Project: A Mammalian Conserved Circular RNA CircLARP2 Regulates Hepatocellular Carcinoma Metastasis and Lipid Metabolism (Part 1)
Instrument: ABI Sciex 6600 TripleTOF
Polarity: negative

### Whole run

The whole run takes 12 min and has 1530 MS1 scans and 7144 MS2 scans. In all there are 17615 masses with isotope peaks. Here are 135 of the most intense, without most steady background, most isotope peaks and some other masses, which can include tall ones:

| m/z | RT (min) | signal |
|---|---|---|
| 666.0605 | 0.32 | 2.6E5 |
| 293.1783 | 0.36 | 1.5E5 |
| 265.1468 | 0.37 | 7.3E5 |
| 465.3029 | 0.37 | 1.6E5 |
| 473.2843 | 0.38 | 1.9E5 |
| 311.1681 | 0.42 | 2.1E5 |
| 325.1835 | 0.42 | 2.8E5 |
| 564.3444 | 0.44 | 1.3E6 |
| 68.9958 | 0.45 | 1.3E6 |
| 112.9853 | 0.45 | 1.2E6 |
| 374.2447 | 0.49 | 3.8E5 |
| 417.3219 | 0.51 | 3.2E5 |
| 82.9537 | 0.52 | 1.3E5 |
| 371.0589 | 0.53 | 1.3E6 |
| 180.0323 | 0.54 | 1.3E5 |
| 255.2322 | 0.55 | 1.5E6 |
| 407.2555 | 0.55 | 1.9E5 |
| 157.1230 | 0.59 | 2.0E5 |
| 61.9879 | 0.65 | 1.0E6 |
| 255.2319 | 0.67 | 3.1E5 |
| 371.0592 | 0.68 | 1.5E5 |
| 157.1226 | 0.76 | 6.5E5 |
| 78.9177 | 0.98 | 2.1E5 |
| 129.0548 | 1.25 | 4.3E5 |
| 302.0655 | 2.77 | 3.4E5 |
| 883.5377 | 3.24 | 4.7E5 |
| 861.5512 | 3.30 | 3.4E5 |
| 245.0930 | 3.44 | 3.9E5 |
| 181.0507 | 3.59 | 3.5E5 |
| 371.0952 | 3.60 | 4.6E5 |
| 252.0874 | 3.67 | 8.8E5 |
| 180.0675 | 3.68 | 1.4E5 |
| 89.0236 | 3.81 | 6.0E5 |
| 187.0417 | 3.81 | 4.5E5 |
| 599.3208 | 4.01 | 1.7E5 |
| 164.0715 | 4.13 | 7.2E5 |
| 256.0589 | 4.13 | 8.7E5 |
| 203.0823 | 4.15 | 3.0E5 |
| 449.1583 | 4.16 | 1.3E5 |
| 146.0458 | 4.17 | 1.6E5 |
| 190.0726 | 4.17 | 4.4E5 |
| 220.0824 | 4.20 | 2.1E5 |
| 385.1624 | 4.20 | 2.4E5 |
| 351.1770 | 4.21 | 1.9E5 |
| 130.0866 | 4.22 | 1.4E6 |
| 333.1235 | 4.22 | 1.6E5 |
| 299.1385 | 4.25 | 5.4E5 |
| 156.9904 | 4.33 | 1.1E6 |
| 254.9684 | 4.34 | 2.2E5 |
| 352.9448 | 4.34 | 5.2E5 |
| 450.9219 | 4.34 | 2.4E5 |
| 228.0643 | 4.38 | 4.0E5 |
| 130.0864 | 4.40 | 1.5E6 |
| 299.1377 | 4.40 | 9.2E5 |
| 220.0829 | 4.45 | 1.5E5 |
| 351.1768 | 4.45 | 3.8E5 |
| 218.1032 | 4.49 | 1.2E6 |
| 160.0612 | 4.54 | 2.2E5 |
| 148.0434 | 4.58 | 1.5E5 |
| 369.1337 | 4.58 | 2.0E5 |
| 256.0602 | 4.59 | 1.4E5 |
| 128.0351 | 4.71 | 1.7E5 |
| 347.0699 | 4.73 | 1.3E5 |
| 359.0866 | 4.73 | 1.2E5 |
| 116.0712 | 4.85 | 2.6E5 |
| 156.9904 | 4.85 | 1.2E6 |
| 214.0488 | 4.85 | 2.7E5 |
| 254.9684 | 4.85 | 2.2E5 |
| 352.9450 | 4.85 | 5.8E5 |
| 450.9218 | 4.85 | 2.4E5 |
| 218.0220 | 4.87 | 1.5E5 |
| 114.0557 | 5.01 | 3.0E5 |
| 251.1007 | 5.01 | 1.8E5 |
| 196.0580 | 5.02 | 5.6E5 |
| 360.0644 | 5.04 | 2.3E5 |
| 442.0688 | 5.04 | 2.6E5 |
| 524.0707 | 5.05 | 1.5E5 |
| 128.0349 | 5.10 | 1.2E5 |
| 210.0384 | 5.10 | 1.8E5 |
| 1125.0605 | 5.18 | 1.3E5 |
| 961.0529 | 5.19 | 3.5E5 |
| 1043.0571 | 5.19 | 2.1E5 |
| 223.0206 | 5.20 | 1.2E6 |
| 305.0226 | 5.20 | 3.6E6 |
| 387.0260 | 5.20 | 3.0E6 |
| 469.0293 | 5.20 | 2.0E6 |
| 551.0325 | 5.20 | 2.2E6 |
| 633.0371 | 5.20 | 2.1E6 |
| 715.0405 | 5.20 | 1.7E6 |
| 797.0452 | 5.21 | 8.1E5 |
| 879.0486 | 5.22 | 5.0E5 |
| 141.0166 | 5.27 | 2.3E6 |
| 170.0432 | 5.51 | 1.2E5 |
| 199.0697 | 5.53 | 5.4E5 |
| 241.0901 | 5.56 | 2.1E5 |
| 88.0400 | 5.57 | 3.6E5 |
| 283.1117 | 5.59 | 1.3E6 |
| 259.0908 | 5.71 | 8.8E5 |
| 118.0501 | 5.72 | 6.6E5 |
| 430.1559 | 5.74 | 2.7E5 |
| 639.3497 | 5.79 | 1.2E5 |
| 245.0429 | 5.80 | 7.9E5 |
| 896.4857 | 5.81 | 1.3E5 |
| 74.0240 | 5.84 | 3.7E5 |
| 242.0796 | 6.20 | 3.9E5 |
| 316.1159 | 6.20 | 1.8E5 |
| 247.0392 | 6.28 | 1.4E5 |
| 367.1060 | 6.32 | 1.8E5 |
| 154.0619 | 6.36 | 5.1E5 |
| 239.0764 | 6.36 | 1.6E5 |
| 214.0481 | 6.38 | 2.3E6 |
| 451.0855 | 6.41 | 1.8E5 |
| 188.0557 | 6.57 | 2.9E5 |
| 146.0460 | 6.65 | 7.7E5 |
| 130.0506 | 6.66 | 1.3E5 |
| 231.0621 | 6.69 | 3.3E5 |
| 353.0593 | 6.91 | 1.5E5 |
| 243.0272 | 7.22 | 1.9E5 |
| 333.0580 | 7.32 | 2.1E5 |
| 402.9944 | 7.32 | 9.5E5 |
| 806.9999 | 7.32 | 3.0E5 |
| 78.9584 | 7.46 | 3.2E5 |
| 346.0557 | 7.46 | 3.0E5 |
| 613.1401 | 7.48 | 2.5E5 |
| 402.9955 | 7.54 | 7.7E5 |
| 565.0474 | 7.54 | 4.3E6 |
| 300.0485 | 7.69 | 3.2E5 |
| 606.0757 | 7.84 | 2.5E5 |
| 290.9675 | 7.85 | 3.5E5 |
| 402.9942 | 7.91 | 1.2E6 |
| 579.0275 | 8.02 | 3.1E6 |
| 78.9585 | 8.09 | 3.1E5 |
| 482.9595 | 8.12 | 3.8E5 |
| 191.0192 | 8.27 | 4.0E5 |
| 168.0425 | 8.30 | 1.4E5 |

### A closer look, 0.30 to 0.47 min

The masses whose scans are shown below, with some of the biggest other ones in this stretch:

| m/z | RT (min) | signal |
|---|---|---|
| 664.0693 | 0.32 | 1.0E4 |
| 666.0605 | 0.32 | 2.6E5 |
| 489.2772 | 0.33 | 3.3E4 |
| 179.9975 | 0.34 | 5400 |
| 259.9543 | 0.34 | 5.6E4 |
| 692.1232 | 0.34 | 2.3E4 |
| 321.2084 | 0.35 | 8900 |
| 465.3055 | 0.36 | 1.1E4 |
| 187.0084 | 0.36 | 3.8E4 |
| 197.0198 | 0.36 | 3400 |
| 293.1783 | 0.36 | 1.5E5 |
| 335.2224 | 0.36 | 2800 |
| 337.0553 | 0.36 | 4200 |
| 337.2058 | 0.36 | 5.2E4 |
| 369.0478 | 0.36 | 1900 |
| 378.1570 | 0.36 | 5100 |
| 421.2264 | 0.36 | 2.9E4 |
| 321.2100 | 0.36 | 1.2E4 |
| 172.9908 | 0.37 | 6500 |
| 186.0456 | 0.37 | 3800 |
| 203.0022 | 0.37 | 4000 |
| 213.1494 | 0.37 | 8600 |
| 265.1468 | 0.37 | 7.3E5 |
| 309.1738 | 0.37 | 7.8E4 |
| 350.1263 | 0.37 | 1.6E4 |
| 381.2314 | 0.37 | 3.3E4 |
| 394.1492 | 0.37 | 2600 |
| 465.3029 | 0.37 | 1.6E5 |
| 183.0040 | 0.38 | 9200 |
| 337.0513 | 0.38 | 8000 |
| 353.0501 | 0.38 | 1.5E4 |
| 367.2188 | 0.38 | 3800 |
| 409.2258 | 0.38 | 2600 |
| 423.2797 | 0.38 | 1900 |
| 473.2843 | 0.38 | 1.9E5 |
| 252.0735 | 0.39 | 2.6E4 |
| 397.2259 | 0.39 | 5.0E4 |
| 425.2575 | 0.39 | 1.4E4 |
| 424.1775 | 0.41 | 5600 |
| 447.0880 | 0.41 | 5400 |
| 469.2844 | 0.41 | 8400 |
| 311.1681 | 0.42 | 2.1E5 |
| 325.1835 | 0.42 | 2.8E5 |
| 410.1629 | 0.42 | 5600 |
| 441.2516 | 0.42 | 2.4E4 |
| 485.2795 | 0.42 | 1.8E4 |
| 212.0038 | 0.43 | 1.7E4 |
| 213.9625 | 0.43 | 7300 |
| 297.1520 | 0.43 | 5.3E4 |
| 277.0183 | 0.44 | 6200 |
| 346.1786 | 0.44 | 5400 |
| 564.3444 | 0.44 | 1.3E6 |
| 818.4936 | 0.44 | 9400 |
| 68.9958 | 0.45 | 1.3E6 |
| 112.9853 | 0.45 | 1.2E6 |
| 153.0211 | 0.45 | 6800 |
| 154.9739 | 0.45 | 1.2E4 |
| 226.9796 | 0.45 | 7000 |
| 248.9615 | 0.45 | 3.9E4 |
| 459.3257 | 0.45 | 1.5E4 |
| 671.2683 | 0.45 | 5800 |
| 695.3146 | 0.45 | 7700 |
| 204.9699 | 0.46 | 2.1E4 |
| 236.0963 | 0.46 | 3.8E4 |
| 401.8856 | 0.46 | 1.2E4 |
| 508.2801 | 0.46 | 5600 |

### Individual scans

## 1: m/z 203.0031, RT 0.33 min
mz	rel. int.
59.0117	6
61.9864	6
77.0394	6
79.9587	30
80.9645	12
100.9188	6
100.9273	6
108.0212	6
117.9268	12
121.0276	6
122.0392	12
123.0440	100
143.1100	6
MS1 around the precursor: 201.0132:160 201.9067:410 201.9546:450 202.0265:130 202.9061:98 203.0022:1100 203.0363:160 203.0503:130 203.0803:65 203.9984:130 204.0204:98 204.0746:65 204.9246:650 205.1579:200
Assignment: Composition C7H7O5S-; not identified further. Class: Organic sulfuric acids and derivatives. A better scan would help confirm this.
Peak assignments: 77.0394 C6H5-; 123.0440 C7H7O2- loss of SO3

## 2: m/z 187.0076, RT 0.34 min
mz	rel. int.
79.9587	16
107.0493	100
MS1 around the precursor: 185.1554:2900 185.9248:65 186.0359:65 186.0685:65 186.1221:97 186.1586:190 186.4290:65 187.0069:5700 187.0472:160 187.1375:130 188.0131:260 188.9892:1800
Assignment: Likely p-Cresol sulfate, Cc1ccc(OS(=O)(=O)O)cc1 (C7H8O4S, [M-H]-). Class: Organic sulfuric acids and derivatives.
Candidates for C7H8O4S [M-H]-, with the chance of each: p-Cresol sulfate, Cc1ccc(OS(=O)(=O)O)cc1 0.74; o-cresol sulfate, Cc1ccccc1OS(=O)(=O)O 0.05; none of these 0.21
Peak assignments: 107.0493 C7H7O- loss of SO3

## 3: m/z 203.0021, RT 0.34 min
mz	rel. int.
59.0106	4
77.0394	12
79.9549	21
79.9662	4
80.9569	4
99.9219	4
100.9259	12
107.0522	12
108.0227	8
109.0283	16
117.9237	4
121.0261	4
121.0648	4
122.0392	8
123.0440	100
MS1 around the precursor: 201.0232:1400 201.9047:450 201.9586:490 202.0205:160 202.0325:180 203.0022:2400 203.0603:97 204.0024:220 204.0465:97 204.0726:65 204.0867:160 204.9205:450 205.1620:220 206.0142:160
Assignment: C7H7O5S-; most likely C7H8O5S as [M-H]-. No structure assigned. Class: Organic sulfuric acids and derivatives. A better scan would help confirm this.
Candidates for C7H8O5S [M-H]-, with the chance of each: 2-Methoxyphenol sulfate, COc1ccccc1OS(=O)(=O)O 0.23; 3-Methoxyphenol sulfate, COc1cccc(OS(=O)(=O)O)c1 0.07; none of these 0.70
Peak assignments: 77.0394 C6H5-; 109.0283 C6H5O2- loss of CH2O3S; 123.0440 C7H7O2- loss of SO3

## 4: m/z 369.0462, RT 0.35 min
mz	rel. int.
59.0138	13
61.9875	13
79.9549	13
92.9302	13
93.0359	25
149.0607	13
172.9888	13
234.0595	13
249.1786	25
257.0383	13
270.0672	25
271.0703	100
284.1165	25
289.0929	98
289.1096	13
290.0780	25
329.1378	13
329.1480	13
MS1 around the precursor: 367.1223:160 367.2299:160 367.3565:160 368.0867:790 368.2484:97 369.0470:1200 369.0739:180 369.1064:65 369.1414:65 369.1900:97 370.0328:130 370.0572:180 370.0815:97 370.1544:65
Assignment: Neutral losses: H3PO4 to 271.0703. By mass alone: 59.0138 C2H3O2-.

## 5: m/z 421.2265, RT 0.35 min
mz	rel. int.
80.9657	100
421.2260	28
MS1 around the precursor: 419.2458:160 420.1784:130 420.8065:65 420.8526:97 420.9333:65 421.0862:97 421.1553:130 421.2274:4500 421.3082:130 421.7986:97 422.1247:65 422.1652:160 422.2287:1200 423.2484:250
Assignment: [M-H]- of C20H38O7S; best candidate, uncertain: Docusate, CCCCC(CC)COC(=O)CC(C(=O)OCC(CC)CCCC)S(=O)(=O)O. Class: Fatty Acyls.
Candidates for C20H38O7S [M-H]-, with the chance of each: Docusate, CCCCC(CC)COC(=O)CC(C(=O)OCC(CC)CCCC)S(=O)(=O)O 0.52; CC(COC(=O)CC(C(=O)OCC(C)CC(C)(C)C)S(=O)(=O)O)CC(C)(C)C 0.09; 1,4-dioctoxy-1,4-dioxobutane-2-sulfonic acid, CCCCCCCCOC(=O)CC(C(=O)OCCCCCCCC)S(=O)(=O)O 0.08; 1,4-di(octan-4-yloxy)-1,4-dioxobutane-2-sulfonic acid, CCCCC(CCC)OC(=O)CC(C(=O)OC(CCC)CCCC)S(=O)(=O)O 0.05; 1,4-di(octan-2-yloxy)-1,4-dioxobutane-2-sulfonic acid, CCCCCCC(C)OC(=O)CC(C(=O)OC(C)CCCCCC)S(=O)(=O)O 0.04; none of these 0.22
Peak assignments: 80.9657 HO3S-; 421.2260 C20H37O7S- (precursor)

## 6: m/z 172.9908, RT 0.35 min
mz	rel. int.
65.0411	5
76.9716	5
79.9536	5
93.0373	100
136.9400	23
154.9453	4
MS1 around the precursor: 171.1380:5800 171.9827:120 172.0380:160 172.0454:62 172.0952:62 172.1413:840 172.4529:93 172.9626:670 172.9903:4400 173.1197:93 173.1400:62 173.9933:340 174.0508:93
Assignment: Composition C6H5O4S-; not identified further. A better scan would help confirm this. Some main peaks are unassigned, so the spectrum may be mixed.

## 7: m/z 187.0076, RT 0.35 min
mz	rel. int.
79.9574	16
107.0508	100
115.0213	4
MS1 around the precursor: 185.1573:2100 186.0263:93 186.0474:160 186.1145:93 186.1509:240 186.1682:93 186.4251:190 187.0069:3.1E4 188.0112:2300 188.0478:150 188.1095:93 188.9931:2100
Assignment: Likely p-Cresol sulfate, Cc1ccc(OS(=O)(=O)O)cc1 (C7H8O4S, [M-H]-). Class: Organic sulfuric acids and derivatives.
Candidates for C7H8O4S [M-H]-, with the chance of each: p-Cresol sulfate, Cc1ccc(OS(=O)(=O)O)cc1 0.73; o-cresol sulfate, Cc1ccccc1OS(=O)(=O)O 0.05; none of these 0.22
Peak assignments: 107.0508 C7H7O- loss of SO3; 115.0213 C5H7OS- loss of C2O3

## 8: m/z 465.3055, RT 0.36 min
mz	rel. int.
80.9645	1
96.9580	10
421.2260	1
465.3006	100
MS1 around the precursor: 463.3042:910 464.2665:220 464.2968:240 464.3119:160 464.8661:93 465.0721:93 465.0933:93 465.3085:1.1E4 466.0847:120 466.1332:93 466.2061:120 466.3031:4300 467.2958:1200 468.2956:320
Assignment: Composition C27H45O4S-; not identified further.

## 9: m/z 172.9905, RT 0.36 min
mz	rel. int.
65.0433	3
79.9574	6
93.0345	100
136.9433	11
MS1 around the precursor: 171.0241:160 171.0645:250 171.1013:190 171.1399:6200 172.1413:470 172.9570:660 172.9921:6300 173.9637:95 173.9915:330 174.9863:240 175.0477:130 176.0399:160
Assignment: Likely Phenylsulfate, O=S(=O)(O)Oc1ccccc1 (C6H6O4S, [M-H]-).
Candidates for C6H6O4S [M-H]-, with the chance of each: Phenylsulfate, O=S(=O)(O)Oc1ccccc1 0.90; none of these 0.10
Peak assignments: 93.0345 C6H5O- loss of SO3

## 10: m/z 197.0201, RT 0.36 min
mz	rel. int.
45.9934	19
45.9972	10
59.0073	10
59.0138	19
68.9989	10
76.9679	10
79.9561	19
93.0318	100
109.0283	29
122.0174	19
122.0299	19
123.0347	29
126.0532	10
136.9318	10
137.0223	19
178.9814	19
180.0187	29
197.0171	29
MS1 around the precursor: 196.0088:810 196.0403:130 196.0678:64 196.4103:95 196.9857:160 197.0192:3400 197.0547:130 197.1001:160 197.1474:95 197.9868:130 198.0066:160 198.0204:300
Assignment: Composition C7H5N2O5-; not identified further. A better scan would help confirm this.

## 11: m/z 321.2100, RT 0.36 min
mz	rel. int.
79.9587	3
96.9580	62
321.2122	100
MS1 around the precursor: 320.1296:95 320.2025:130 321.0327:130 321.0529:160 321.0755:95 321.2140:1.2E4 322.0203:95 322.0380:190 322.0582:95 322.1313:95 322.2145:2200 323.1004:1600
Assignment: Best ion formula, uncertain: C16H33O4S-. Another ion of the same compound would help confirm this.

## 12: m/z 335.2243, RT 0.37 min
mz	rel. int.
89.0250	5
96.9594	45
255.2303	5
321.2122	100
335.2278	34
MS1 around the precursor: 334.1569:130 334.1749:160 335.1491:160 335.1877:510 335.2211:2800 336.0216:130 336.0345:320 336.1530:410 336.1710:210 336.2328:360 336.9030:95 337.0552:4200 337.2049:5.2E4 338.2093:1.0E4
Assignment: Best ion formula, uncertain: C17H35O4S-. Another ion of the same compound would help confirm this.
Peak assignments: 89.0250 C3H5O3-; 96.9594 HO4S-; 321.2122 C16H33O4S- loss of CH2; 335.2278 C17H35O4S- (precursor)

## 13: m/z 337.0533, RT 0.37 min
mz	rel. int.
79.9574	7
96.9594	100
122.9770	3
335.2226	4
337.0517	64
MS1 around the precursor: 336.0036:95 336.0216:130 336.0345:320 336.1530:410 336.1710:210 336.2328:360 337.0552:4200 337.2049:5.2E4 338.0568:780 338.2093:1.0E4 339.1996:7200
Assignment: Best ion formula, uncertain: C19H13O4S-. The spectrum may be mixed.
Candidates for C19H14O4S [M-H]-, with the chance of each: chrysen-5-ylmethyl hydrogen sulfate, O=S(=O)(O)OCc1cc2ccccc2c2ccc3ccccc3c12 0.22; benzo[a]anthracen-7-ylmethyl hydrogen sulfate, O=S(=O)(O)OCc1c2ccccc2cc2c1ccc1ccccc12 0.18; none of these 0.60
Peak assignments: 96.9594 HO4S-; 337.0517 C19H13O4S- (precursor)

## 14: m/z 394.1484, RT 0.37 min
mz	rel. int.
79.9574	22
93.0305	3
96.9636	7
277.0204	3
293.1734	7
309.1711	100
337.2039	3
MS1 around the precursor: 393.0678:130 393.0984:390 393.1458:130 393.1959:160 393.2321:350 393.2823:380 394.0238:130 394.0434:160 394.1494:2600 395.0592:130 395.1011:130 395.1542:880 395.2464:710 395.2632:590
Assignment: Formula candidates: C15H28N3O5S2- 0.16.

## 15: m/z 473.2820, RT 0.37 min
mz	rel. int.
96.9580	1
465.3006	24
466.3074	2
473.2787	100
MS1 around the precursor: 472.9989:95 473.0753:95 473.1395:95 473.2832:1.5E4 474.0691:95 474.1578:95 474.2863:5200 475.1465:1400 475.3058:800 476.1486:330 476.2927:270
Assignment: Best ion formula, uncertain: C28H42O4P-. A better scan would help confirm this.

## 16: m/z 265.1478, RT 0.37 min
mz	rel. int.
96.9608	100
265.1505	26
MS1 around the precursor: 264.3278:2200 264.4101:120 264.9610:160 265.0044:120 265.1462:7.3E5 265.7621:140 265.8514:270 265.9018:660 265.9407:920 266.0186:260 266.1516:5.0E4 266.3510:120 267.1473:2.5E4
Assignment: [M-H]- of C12H26O4S: Dodecyl sulfate, CCCCCCCCCCCCOS(=O)(=O)O, or an isomer much like it. Class: Organic sulfuric acids and derivatives.
Peak assignments: 96.9608 HO4S-; 265.1505 C12H25O4S- (precursor)

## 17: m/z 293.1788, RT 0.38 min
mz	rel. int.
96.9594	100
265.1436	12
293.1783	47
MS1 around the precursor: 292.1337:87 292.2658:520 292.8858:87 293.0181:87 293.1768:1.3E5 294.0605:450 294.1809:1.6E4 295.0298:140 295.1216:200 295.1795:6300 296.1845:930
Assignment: C14H29O4S-; most likely C14H30O4S as [M-H]-. No structure assigned. Class: Organic sulfuric acids and derivatives.
Candidates for C14H30O4S [M-H]-, with the chance of each: sodium-tetradecyl-sulfate, CCCCC(CC)CCC(CC(C)C)OS(=O)(=O)O 0.16; Myristyl sulfate, CCCCCCCCCCCCCCOS(=O)(=O)O 0.04; none of these 0.80
Peak assignments: 96.9594 HO4S-; 293.1783 C14H29O4S- (precursor)

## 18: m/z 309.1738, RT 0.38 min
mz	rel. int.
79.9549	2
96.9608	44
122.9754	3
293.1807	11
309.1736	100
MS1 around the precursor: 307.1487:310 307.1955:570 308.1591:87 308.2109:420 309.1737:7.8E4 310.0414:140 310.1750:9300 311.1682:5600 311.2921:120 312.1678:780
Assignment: Likely C12-ae1s (tentative), CCCCCCCCCCCCOCCOS(=O)(=O)O or a close isomer (C14H30O5S, [M-H]-). Class: Organic sulfuric acids and derivatives.
Peak assignments: 96.9608 HO4S-; 122.9754 C2H3O4S-; 309.1736 C14H29O5S- (precursor)

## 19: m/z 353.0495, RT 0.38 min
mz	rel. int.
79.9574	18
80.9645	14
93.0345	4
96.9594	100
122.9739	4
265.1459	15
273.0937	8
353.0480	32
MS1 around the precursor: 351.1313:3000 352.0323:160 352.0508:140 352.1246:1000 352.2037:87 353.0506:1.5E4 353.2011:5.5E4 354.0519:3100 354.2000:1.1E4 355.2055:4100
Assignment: Reads as inorganic or metal-containing ion. The spectrum may be mixed.

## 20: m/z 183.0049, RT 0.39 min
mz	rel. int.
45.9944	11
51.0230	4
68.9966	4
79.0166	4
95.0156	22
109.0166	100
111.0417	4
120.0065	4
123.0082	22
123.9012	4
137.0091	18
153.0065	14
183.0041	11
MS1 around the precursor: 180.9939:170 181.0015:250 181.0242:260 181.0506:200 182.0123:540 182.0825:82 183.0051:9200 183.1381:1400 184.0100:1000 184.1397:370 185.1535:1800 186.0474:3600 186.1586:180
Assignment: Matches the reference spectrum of 2,4-Dinitrophenol. Formula C6H4N2O5, ion [M-H]-, structure O=[N+]([O-])c1ccc(O)c([N+](=O)[O-])c1. Belongs to Phenols.
Peak assignments: 51.0230 C4H3-; 109.0166 C5H3NO2-•; 183.0041 C6H3N2O5- (precursor)

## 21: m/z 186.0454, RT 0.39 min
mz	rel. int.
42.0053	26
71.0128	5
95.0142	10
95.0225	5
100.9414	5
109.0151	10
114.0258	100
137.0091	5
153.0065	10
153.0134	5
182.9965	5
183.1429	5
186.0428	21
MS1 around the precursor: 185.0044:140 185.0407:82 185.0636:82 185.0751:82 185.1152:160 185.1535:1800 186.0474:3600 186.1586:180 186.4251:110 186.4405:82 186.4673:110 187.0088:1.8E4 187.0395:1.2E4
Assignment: Unknown.

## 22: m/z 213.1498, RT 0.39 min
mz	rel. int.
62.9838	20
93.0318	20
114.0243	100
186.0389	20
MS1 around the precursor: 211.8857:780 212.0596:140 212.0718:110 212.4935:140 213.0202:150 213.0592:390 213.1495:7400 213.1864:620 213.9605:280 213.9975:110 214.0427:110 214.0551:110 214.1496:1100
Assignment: Best ion formula, uncertain: C12H21O3-. Some main peaks are unassigned, so the spectrum may be mixed.

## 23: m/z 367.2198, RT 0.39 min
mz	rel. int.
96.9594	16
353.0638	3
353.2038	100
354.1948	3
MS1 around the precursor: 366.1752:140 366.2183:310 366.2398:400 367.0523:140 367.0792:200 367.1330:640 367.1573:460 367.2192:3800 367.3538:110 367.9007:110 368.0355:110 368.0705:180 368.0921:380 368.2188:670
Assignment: Formula candidates: C26H27N2- 0.19; C16H36N2O3PS- 0.12.

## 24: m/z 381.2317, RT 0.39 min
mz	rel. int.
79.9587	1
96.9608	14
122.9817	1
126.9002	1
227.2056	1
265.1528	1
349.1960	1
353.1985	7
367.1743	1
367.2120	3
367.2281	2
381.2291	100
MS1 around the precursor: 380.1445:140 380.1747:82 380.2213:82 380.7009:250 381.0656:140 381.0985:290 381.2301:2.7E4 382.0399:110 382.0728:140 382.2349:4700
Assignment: Best ion formula, uncertain: C18H37O6S-.
Candidates for C18H38O6S [M-H]-, with the chance of each: [(9S,10S)-9,10-dihydroxyoctadecyl] hydrogen sulfate, CCCCCCCCC(O)C(O)CCCCCCCCOS(=O)(=O)O 0.20; 1-hydroperoxyoctadecan-4-yl hydrogen sulfate, CCCCCCCCCCCCCCC(CCCOO)OS(=O)(=O)O 0.08; 1,1-diethoxytetradecyl hydrogen sulfate, CCCCCCCCCCCCCC(OCC)(OCC)OS(=O)(=O)O 0.07; 2,2-dihydroxyoctadecyl hydrogen sulfate, CCCCCCCCCCCCCCCCC(O)(O)COS(=O)(=O)O 0.05; none of these 0.60
Peak assignments: 96.9608 HO4S-; 353.1985 C16H33O6S- loss of C2H4; 381.2291 C18H37O6S- (precursor)

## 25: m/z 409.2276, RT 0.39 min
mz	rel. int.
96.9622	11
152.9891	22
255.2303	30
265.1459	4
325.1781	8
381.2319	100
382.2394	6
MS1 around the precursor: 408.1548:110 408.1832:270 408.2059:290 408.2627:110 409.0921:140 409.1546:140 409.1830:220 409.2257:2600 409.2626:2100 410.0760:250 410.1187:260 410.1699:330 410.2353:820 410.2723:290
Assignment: Composition C19H37O7S-; not identified further. Class: Glycerolipids. A better scan would help confirm this. The spectrum may be mixed.
Peak assignments: 381.2319 C18H37O6S- loss of CO

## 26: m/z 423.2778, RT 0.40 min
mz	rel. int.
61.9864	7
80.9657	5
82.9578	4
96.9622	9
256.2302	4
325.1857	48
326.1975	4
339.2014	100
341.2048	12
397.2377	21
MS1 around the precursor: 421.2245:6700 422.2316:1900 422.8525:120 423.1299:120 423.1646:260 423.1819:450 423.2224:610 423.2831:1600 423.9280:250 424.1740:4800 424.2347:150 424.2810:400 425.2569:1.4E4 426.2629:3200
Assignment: Formula candidates: C25H35N4O2- 0.13.

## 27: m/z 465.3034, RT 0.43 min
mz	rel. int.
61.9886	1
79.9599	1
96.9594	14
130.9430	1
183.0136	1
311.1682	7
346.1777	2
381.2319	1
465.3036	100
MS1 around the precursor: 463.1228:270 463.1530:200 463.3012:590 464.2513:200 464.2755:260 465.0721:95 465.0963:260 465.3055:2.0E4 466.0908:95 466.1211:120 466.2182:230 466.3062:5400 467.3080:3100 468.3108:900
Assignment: C27H45O4S-; most likely C27H46O4S as [M-H]-. No structure assigned. Class: Steroids and steroid derivatives.
Candidates for C27H46O4S [M-H]-, with the chance of each: CC(CCC(C)(C)C)C1CCC2C3CC=C4CC(OS(=O)(=O)O)CCC4(C)C3CCC12C 0.27; CC(C)CCCC(C)C1CC2C3CC=C4CC(OS(=O)(=O)O)CCC4(C)C3CCC2(C)C1 0.18; cholesterol sulfate, CC(C)CCCC(C)C1CCC2C3CC=C4CC(OS(=O)(=O)O)CCC4(C)C3CCC12C 0.15; CC(C)CCCC(C)C1CCC2C3CC=C4CCCC(OS(=O)(=O)O)C4(C)C3CCC12C 0.05; CC(C)CCCC(C)C1CCC2C3CC=C4C(OS(=O)(=O)O)CCCC4(C)C3CCC12C 0.05; none of these 0.30
Peak assignments: 96.9594 HO4S-; 311.1682 C17H27O3S-; 465.3036 C27H45O4S- (precursor)

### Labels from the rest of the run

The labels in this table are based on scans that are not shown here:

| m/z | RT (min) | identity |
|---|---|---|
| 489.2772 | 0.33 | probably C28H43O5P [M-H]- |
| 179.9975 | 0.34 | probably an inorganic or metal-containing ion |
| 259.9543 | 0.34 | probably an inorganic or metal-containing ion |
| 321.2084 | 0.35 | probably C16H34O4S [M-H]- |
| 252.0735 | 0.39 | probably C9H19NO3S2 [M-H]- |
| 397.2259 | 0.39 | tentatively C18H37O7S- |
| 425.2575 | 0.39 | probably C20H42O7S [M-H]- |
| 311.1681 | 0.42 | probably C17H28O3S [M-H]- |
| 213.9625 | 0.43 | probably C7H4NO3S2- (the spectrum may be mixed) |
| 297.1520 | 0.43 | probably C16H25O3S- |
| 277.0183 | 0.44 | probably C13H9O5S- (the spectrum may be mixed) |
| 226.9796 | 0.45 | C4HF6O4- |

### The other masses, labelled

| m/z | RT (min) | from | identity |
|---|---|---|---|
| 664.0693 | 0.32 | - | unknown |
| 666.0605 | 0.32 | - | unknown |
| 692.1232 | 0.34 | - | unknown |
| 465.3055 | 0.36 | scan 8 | probably C27H45O4S- |
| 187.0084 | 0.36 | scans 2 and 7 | likely p-Cresol sulfate, C7H8O4S [M-H]- |
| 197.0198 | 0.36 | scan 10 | probably C7H5N2O5- |
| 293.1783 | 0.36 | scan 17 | probably C14H30O4S [M-H]- |
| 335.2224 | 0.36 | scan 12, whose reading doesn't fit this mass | unknown |
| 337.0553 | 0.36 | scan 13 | tentatively C19H13O4S- (the spectrum may be mixed) |
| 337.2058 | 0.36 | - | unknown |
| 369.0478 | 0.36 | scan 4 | unknown |
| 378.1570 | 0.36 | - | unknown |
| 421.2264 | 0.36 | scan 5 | tentatively Docusate, C20H38O7S [M-H]-, usually a lab contaminant |
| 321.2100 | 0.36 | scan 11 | tentatively C16H33O4S- |
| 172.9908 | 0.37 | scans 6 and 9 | likely Phenylsulfate, C6H6O4S [M-H]- |
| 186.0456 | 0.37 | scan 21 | unknown |
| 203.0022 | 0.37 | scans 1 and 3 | probably C7H8O5S [M-H]- |
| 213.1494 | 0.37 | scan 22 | tentatively C12H21O3- (the spectrum may be mixed) |
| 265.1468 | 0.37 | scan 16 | Dodecyl sulfate or an isomer, C12H26O4S [M-H]-, usually a lab contaminant |
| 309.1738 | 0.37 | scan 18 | likely C12-ae1s (tentative) or an isomer, C14H30O5S [M-H]-, usually a lab contaminant |
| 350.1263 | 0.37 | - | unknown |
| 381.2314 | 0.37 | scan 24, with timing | probably [M+CH3COO]- of the molecule that gives 321.2084 (C16H34O4S) |
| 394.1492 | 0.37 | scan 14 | unknown |
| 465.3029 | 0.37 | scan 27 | probably C27H46O4S [M-H]- |
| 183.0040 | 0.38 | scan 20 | putatively 2,4-Dinitrophenol, C6H4N2O5 [M-H]- |
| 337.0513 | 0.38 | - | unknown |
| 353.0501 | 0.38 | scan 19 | probably an inorganic or metal-containing ion |
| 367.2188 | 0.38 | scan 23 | unknown |
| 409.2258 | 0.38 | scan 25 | probably C19H37O7S- (the spectrum may be mixed) |
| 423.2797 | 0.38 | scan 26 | unknown |
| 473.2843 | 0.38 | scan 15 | tentatively C28H42O4P- |
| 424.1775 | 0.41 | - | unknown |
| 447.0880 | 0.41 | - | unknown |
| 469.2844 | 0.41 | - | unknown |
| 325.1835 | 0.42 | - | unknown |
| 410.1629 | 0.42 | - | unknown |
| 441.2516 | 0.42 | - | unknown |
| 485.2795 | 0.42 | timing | probably [M+CH3COO]- of the molecule that gives 425.2575 (C20H42O7S) |
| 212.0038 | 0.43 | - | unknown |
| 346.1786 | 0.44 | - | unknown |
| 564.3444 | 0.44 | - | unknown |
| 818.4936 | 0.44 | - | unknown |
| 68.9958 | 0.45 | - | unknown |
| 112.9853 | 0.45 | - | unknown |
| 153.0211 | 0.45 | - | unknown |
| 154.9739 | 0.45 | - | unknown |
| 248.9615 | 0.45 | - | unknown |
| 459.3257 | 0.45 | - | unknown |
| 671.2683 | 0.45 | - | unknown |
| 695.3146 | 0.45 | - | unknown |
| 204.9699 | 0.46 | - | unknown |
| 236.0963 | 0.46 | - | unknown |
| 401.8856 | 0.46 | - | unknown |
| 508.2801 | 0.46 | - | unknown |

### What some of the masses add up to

- At 0.35 min, 2 masses probably come from one molecule, C16H34O4S: 321.2084 [M-H]- and 381.2314 [M+CH3COO]-.
- At 0.39 min, 2 masses probably come from one molecule, C20H42O7S: 425.2575 [M-H]- and 485.2795 [M+CH3COO]-.